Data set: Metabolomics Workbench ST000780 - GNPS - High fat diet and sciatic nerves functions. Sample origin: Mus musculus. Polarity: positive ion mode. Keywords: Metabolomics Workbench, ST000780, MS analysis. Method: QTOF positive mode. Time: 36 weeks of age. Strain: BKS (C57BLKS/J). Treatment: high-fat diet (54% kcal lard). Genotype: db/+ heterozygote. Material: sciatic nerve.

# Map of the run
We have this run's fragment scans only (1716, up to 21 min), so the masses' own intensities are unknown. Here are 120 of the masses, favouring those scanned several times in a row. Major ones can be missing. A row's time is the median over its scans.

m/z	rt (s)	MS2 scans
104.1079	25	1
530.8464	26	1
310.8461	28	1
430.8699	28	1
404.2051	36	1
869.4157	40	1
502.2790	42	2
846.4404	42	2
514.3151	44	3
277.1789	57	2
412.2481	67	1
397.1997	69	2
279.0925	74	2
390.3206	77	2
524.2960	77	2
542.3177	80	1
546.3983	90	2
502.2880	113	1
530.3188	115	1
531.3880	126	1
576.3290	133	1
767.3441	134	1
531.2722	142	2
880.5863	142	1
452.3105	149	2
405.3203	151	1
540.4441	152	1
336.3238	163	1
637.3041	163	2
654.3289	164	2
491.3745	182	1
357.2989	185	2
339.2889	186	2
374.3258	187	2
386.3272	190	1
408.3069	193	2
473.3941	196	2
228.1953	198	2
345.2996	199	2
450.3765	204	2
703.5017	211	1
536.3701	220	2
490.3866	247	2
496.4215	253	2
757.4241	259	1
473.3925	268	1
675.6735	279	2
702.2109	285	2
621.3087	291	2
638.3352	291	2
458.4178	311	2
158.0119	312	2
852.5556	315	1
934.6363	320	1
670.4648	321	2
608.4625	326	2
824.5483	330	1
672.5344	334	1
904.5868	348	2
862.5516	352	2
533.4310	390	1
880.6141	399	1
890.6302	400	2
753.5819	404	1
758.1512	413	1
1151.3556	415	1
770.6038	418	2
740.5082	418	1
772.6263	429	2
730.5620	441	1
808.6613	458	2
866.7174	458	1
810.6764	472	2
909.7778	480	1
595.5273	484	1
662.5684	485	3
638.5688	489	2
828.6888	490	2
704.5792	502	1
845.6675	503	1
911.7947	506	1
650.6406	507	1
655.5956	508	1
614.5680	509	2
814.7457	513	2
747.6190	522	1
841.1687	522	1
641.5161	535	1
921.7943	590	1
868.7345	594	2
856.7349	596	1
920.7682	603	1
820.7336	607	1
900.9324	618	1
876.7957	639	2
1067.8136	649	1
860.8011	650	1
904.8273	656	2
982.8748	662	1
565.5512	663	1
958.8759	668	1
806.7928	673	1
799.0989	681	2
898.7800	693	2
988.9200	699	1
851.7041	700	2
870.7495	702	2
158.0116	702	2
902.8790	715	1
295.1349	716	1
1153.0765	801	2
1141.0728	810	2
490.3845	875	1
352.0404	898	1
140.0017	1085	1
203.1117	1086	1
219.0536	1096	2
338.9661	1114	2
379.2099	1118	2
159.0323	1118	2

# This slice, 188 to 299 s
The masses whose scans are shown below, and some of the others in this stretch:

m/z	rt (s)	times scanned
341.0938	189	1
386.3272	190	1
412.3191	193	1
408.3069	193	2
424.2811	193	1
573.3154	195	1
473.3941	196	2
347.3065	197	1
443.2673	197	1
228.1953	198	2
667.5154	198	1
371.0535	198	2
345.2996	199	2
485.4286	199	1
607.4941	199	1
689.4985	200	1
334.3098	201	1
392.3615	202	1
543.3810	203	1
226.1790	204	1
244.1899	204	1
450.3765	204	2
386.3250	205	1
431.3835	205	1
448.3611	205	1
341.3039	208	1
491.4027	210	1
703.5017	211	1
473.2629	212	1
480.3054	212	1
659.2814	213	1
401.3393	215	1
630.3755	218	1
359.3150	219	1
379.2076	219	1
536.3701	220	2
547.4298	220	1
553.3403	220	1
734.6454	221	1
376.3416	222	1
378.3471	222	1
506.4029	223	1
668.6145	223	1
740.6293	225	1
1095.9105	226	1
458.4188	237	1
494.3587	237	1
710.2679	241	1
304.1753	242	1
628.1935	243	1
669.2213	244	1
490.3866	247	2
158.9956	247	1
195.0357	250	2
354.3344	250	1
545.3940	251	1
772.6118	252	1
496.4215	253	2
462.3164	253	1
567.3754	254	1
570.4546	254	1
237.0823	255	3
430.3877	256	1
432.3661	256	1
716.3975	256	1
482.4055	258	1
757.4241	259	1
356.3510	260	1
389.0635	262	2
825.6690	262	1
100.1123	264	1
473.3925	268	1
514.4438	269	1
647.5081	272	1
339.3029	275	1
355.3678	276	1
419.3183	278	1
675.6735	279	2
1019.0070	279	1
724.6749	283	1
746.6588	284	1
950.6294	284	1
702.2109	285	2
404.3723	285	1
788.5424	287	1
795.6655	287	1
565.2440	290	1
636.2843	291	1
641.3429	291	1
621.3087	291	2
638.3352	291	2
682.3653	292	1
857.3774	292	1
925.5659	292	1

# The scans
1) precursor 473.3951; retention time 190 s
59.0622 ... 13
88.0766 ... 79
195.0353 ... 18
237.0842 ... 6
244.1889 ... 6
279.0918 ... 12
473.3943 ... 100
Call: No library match. Formula candidates: C26H53N2O5+, score 0.08. Low-mass fragments fit 88.0766 C4H10NO+.

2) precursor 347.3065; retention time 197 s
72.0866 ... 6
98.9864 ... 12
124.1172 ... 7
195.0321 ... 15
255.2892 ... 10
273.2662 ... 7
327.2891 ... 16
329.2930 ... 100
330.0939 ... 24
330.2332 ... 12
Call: Best ion formula, uncertain: C20H44O2P+.

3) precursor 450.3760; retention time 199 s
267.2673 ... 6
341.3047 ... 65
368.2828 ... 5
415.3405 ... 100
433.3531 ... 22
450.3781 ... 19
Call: Tentatively 3-(2,3-Dihydroxypropoxy)-2-hydroxypropyl stearate, CCCCCCCCCCCCCCCCCC(=O)OCC(O)COCC(O)CO or a related isomer (C24H48O6, [M+NH4]+). Class: Glycerolipids.
Peak assignments:
- 341.3047 C21H41O3+
- 415.3405 C24H47O5+ (H2O + NH3 lost)
- 433.3531 C24H49O6+ (NH3 lost)
- 450.3781 C24H52NO6+ precursor

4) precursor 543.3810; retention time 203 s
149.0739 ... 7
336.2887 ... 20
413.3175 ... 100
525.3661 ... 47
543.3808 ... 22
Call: Likely formula C29H54N2O5S ([M+H]+, ion C29H55N2O5S+). Class: Fatty Acyls.
Peak assignments:
- 149.0739 C5H13N2OS+
- 336.2887 C21H38NO2+
- 543.3808 C29H55N2O5S+ precursor
Candidates for C29H54N2O5S [M+H]+, with the chance of each:
- CCCCCCCCC=CCCCCCCCC(=O)SCCNC(=O)CCNC(=O)C(O)C(C)(C)CO (in silico) (0.17)
- other (0.83)

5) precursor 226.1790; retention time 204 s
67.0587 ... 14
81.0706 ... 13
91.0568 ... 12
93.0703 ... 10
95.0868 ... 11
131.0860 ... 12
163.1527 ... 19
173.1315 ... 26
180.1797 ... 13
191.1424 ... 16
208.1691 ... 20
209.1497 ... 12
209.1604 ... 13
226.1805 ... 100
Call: Ion formula C13H24NO2+; adduct and structure open. This scan alone may not settle the call.

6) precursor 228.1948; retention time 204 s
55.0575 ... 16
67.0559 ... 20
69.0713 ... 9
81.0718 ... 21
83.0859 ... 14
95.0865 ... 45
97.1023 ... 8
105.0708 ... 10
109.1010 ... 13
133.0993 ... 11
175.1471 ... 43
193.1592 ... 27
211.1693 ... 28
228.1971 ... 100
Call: Ion formula C13H26NO2+; adduct and structure open.
Peak assignments:
- 83.0859 C6H11+
- 95.0865 C7H11+
- 97.1023 C7H13+
- 105.0708 C8H9+
- 109.1010 C8H13+
- 175.1471 C13H19+ (2 H2O + NH3 lost)
- 193.1592 C13H21O+ (H2O + NH3 lost)
- 211.1693 C13H23O2+ (NH3 lost)
- 228.1971 C13H26NO2+ precursor

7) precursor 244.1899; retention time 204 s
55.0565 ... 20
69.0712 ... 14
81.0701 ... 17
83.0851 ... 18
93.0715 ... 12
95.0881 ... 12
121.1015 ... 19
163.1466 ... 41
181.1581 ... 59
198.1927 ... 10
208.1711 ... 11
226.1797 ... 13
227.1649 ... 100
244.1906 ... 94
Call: Ion formula C13H26NO3+; adduct and structure open.
Peak assignments:
- 81.0701 C6H9+
- 83.0851 C6H11+
- 121.1015 C9H13+
- 181.1581 C12H21O+ (CH5NO2 lost)
- 208.1711 C13H22NO+ (2 H2O lost)
- 226.1797 C13H24NO2+ (H2O lost)
- 227.1649 C13H23O3+ (NH3 lost)
- 244.1906 C13H26NO3+ precursor
Candidates for C13H25NO3 [M+H]+, with the chance of each:
- 13-amino-13-oxotridecanoic acid, NC(=O)CCCCCCCCCCCC(=O)O (in silico) (0.11)
- other (0.89)

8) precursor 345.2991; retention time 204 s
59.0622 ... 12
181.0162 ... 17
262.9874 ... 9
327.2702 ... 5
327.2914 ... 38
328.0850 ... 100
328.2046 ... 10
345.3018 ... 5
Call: Ion formula C20H41O4+; adduct and structure open. This scan alone may not settle the call. Some main peaks are unassigned, so the spectrum may be mixed.

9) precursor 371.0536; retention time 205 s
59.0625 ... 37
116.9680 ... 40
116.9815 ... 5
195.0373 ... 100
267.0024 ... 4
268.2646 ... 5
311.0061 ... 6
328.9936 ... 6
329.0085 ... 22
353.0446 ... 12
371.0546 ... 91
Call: Reads as metal adduct ion. This scan alone may not settle the call.

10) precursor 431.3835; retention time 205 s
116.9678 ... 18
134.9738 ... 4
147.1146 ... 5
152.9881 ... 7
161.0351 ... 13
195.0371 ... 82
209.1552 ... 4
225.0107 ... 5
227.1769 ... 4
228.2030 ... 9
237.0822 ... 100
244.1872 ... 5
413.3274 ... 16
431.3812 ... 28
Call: Best ion formula, uncertain: C29H51O2+. The call may need more than this one scan. Some main peaks are unassigned, so the spectrum may be mixed.

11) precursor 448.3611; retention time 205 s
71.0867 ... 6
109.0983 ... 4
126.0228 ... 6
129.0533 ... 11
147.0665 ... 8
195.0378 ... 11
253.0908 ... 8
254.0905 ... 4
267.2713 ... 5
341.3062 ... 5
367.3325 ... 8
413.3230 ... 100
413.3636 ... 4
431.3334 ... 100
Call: Ion formula C24H50NO6+; adduct and structure open. This scan alone may not settle the call.

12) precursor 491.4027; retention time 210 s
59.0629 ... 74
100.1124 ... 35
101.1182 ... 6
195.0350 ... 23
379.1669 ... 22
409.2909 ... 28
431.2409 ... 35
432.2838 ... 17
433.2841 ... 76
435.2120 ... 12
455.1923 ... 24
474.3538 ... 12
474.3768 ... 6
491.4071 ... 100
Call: Ion formula C26H55N2O6+; adduct and structure open. Another ion of the same compound would help confirm this.

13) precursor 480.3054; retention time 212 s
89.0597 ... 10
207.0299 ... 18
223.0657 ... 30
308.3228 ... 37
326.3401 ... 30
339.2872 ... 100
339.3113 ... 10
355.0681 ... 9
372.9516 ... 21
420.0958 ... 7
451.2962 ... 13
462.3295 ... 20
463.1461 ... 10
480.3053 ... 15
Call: lysophosphatidylethanolamine; LPE 18:1; C23H46NO7P; [M+H]+. The chain is known only by its carbons and double bonds.
Peak assignments:
- 89.0597 C4H9O2+
- 326.3401 C21H44NO+
- 480.3053 C23H47NO7P+ precursor

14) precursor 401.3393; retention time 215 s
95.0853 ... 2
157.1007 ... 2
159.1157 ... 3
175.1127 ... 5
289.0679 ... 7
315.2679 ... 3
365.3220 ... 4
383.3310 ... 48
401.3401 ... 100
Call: Ion formula C27H45O2+; adduct and structure open.
Peak assignments:
- 95.0853 C7H11+
- 157.1007 C12H13+
- 175.1127 C12H15O+
- 315.2679 C22H35O+ (C5H10O lost)
- 365.3220 C27H41+ (2 H2O lost)
- 383.3310 C27H43O+ (H2O lost)
- 401.3401 C27H45O2+ precursor

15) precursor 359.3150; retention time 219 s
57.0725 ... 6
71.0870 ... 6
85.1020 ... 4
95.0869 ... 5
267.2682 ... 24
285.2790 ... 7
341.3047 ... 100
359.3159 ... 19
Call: [M+H]+ of C21H42O4. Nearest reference: MG 18:0; the fit is partial.
Peak assignments:
- 85.1020 C6H13+
- 267.2682 C18H35O+ (C3H8O3 lost)
- 285.2790 C18H37O2+ (C3H6O2 lost)
- 341.3047 C21H41O3+ (H2O lost)
- 359.3159 C21H43O4+ precursor

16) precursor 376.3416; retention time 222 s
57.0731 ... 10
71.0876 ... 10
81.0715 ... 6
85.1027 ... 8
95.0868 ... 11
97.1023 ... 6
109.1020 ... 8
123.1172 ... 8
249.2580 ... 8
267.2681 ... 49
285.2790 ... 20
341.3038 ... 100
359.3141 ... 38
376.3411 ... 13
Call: Appears at about the same time as scan 15, and the two masses fit one molecule, C21H42O4, as [M+H]+ there and [M+NH4]+ here. That would make the ion C21H46NO4+.
Peak assignments:
- 95.0868 C7H11+
- 97.1023 C7H13+
- 109.1020 C8H13+
- 123.1172 C9H15+
- 249.2580 C18H33+
- 267.2681 C18H35O+
- 285.2790 C18H37O2+ (C3H9NO2 lost)
- 341.3038 C21H41O3+ (H2O + NH3 lost)
- 359.3141 C21H43O4+ (NH3 lost)
- 376.3411 C21H46NO4+ precursor

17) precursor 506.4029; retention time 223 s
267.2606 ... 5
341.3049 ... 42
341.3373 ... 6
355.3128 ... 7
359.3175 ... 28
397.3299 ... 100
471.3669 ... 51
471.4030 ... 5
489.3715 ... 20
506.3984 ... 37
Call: Likely formula C27H52O7 ([M+NH4]+, ion C27H56NO7+). Class: Glycerolipids.
Peak assignments:
- 341.3049 C21H41O3+
- 359.3175 C21H43O4+
- 397.3299 C24H45O4+
- 471.3669 C27H51O6+ (H2O + NH3 lost)

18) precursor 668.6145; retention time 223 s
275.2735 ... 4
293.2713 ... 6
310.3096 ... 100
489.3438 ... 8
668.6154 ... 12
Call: Ion formula C41H82NO5+; adduct and structure open.
Peak assignments:
- 275.2735 C20H35+
- 310.3096 C20H40NO+
- 668.6154 C41H82NO5+ precursor

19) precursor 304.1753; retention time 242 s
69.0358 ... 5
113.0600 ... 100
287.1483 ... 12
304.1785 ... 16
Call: Tentatively C=C(C)C(=O)OCCOCCOCCOC(=O)C(=C)C or a related isomer (C14H22O6, [M+NH4]+). Class: Carboxylic acids and derivatives.
Peak assignments:
- 113.0600 C6H9O2+
- 287.1483 C14H23O6+ (NH3 lost)
- 304.1785 C14H26NO6+ precursor
Candidates for C14H22O6 [M+NH4]+, with the chance of each:
- C=C(C)C(=O)OCCOCCOCCOC(=O)C(=C)C (0.47)
- other (0.53)

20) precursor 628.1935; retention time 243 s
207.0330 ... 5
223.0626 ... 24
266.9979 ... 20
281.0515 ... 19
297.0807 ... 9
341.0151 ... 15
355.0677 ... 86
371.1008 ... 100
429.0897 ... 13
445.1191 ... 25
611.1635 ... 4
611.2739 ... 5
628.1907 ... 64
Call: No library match. Formula candidates: C26H34N3O15+, score 0.10.

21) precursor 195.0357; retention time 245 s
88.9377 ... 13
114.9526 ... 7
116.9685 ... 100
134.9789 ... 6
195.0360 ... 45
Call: Reads as inorganic or metal-containing ion.

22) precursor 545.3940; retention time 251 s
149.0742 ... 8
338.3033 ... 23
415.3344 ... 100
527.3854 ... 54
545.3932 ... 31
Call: Likely formula C29H56N2O5S ([M+H]+, ion C29H57N2O5S+).
Peak assignments:
- 149.0742 C5H13N2OS+
- 338.3033 C21H40NO2+
- 527.3854 C29H55N2O4S+ (H2O lost)
- 545.3932 C29H57N2O5S+ precursor
Candidates for C29H56N2O5S [M+H]+, with the chance of each:
- CCCCCCCCCCCCCCCCCC(=O)SCCNC(=O)CCNC(=O)C(O)C(C)(C)CO (in silico) (0.17)
- other (0.83)

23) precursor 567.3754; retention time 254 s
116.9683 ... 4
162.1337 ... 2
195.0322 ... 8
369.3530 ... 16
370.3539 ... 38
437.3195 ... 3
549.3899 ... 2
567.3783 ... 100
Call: Appears at about the same time as scan 22, and the two masses fit one molecule, C29H56N2O5S, as [M+H]+ there and [M+Na]+ here. That would make the ion C29H56N2NaO5S+.
Peak assignments:
- 195.0322 C6H11O5S+
- 567.3783 C29H56N2NaO5S+ precursor

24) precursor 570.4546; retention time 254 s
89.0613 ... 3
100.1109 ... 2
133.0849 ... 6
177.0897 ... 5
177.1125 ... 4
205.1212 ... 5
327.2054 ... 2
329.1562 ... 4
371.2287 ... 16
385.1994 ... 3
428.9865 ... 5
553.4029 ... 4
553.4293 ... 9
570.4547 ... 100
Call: Best ion formula, uncertain: C29H64NO9+.

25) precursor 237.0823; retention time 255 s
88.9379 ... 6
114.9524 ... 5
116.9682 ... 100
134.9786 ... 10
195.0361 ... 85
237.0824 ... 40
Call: Reads as inorganic or metal-containing ion.

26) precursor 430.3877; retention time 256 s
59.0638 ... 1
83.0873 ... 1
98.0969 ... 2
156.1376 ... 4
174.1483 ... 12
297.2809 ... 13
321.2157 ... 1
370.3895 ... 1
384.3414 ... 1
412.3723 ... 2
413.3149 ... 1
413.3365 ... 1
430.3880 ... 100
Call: Likely formula C25H51NO4 ([M+H]+, ion C25H52NO4+). Class: Fatty Acyls.
Peak assignments:
- 98.0969 C6H12N+
- 156.1376 C9H18NO+
- 174.1483 C9H20NO2+
- 297.2809 C19H37O2+
- 430.3880 C25H52NO4+ precursor
Candidates for C25H51NO4 [M+H]+, with the chance of each:
- CCCCCCCCCCCCCCCC(=O)OC(C)CN(CC(C)O)CC(C)O (in silico) (0.17)
- other (0.83)

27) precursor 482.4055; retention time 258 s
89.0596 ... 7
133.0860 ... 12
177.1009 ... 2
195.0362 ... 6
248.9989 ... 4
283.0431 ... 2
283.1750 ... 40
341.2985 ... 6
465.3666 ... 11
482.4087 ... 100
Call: Likely formula C25H52O7 ([M+NH4]+, ion C25H56NO7+).
Peak assignments:
- 283.1750 C12H27O7+
- 482.4087 C25H56NO7+ precursor
Candidates for C25H52O7 [M+NH4]+, with the chance of each:
- CCCCCCCCCCCCCOCCOCCOCCOCCOCCOCCO (0.25)
- CCCCCCCCCCCC(C)OCCOCCOCCOCCOCCOCCO (in silico) (0.09)
- other (0.66)

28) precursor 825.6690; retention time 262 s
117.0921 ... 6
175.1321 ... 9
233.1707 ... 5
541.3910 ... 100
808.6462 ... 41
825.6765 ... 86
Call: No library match. No formula scored well. Mass differences fit NH3 to 808.6462. Low-mass fragments fit 117.0921 C6H13O2+.

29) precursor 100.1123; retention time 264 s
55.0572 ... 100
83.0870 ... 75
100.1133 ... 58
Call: Ion formula C6H14N+; adduct and structure open.

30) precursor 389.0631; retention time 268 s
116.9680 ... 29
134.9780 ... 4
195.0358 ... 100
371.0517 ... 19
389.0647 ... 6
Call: Possibly a dimer of the ion at 195.0358. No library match. No formula scored well.

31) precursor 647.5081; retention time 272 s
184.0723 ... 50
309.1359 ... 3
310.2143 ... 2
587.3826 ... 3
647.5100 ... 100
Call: sphingomyelin; SM 30:1;O2; C35H71N2O6P; [M+H]+. Sum composition; the individual chains are not resolved.
Peak assignments:
- 184.0723 C5H15NO4P+
- 310.2143 C14H33NO4P+
- 647.5100 C35H72N2O6P+ precursor

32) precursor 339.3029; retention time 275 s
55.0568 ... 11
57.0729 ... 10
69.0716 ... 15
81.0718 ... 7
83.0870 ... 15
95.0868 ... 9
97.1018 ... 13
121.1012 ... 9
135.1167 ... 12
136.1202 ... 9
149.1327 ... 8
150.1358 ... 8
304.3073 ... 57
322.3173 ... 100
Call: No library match. No formula scored well. Low-mass fragments fit 149.1327 C11H17+, 135.1167 C10H15+, 121.1012 C9H13+, 97.1018 C7H13+, 95.0868 C7H11+.

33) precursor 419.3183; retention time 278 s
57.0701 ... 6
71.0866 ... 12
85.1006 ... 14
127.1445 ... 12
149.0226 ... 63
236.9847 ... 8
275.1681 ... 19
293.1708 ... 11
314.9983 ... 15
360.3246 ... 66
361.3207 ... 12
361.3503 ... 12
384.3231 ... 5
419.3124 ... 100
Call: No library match. No formula scored well. Low-mass fragments fit 85.1006 C6H13+, 71.0866 C5H11+, 57.0701 C4H9+.

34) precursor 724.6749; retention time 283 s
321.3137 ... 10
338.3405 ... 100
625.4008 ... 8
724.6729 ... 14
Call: Best ion formula, uncertain: C45H90NO5+.
Peak assignments:
- 321.3137 C22H41O+
- 338.3405 C22H44NO+

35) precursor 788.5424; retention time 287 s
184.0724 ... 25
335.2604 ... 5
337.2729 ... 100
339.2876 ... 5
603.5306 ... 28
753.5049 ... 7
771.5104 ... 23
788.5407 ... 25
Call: Best ion formula, uncertain: C42H79NO10P+. Class: Glycerophospholipids. This scan alone may not settle the call.
Peak assignments:
- 184.0724 C5H15NO4P+
- 335.2604 C21H35O3+
- 337.2729 C21H37O3+
- 339.2876 C21H39O3+
- 753.5049 C42H74O9P+ (H2O + NH3 lost)
- 788.5407 C42H79NO10P+ precursor

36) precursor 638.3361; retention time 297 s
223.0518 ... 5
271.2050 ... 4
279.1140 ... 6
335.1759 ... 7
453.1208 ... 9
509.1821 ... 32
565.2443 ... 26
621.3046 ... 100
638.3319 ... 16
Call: Best ion formula, uncertain: C33H54NO7P2+. Another ion of the same compound would help confirm this.

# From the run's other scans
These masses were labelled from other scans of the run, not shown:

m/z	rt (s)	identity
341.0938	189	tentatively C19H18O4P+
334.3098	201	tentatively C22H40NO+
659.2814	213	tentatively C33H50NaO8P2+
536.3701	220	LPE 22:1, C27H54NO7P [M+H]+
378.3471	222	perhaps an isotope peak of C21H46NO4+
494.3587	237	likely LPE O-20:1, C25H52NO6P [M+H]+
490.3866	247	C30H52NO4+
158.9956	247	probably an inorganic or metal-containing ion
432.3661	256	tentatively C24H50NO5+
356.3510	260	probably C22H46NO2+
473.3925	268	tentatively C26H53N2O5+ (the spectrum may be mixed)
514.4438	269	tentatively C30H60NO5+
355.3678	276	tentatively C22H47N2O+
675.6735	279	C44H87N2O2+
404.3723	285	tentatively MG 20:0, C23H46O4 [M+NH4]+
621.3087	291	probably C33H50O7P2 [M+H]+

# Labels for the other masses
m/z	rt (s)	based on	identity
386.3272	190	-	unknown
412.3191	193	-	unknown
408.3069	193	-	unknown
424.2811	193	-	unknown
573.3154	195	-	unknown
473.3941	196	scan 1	unknown
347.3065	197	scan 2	tentatively C20H44O2P+
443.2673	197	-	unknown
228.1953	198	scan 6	C13H26NO2+
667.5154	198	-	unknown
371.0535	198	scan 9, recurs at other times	probably a metal adduct ion (perhaps background, or a peak's tail)
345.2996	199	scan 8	probably C20H41O4+ (the spectrum may be mixed)
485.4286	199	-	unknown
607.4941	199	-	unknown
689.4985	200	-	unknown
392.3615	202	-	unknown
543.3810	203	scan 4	probably C29H54N2O5S [M+H]+
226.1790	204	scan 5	probably C13H24NO2+
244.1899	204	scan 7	C13H26NO3+
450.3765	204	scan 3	tentatively 3-(2,3-Dihydroxypropoxy)-2-hydroxypropyl stearate or an isomer, C24H48O6 [M+NH4]+, usually a lab contaminant
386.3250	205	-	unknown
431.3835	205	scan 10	tentatively C29H51O2+ (the spectrum may be mixed)
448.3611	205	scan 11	probably C24H50NO6+
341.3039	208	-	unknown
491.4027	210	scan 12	probably C26H55N2O6+
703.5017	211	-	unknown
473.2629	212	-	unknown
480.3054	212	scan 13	LPE 18:1, C23H46NO7P [M+H]+
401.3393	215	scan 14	C27H45O2+
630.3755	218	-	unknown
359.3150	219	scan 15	tentatively MG 18:0 or an isomer, C21H42O4 [M+H]+
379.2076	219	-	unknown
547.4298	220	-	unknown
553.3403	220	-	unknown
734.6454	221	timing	probably [2M+NH4]+ of the molecule that gives 359.3150 (tentatively MG 18:0 or an isomer)
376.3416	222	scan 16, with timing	probably [M+NH4]+ of the molecule that gives 359.3150 (tentatively MG 18:0 or an isomer)
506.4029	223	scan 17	probably C27H52O7 [M+NH4]+
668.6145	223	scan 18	C41H82NO5+
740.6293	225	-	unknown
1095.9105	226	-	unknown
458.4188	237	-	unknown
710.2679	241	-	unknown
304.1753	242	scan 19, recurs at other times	tentatively C=C(C)C(=O)OCCOCCOCCOC(=O)C(=C)C or an isomer, C14H22O6 [M+NH4]+, usually a lab contaminant (perhaps background, or a peak's tail)
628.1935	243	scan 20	unknown
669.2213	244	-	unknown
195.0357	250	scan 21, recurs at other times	probably an inorganic or metal-containing ion (perhaps background, or a peak's tail)
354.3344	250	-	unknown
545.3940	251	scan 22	probably C29H56N2O5S [M+H]+
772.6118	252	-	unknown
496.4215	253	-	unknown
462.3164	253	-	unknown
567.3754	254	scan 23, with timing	probably [M+Na]+ of the molecule that gives 545.3940 (C29H56N2O5S)
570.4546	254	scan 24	tentatively C29H64NO9+
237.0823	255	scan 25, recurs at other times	probably an inorganic or metal-containing ion (perhaps background, or a peak's tail)
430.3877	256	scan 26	probably C25H51NO4 [M+H]+
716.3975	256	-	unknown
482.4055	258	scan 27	probably C25H52O7 [M+NH4]+
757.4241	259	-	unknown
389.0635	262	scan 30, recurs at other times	unknown (perhaps background, or a peak's tail)
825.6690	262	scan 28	unknown
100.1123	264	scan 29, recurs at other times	probably C6H14N+ (perhaps background, or a peak's tail)
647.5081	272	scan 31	SM 30:1;O2, C35H71N2O6P [M+H]+
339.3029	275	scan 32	unknown
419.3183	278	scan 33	unknown
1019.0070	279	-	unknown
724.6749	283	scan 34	tentatively C45H90NO5+
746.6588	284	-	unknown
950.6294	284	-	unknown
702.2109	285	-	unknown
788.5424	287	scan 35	tentatively C42H79NO10P+
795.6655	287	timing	probably [2M+Na]+ of the molecule that gives 404.3723 (tentatively MG 20:0)
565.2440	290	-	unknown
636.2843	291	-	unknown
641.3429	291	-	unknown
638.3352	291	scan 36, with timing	probably [M+NH4]+ of the molecule that gives 621.3087 (C33H50O7P2)
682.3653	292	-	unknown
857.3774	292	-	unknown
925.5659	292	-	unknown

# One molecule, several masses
- At 219 s, 3 masses probably come from one molecule, tentatively MG 18:0 or an isomer (C21H42O4): 359.3150 [M+H]+, 376.3416 [M+NH4]+ and 734.6454 [2M+NH4]+.
- At 251 s, 2 masses probably come from one molecule, C29H56N2O5S: 545.3940 [M+H]+ and 567.3754 [M+Na]+.
- At 285 s, 2 masses probably come from one molecule, tentatively MG 20:0 (C23H46O4): 404.3723 [M+NH4]+ and 795.6655 [2M+Na]+.
- At 291 s, 2 masses probably come from one molecule, C33H50O7P2: 621.3087 [M+H]+ and 638.3352 [M+NH4]+.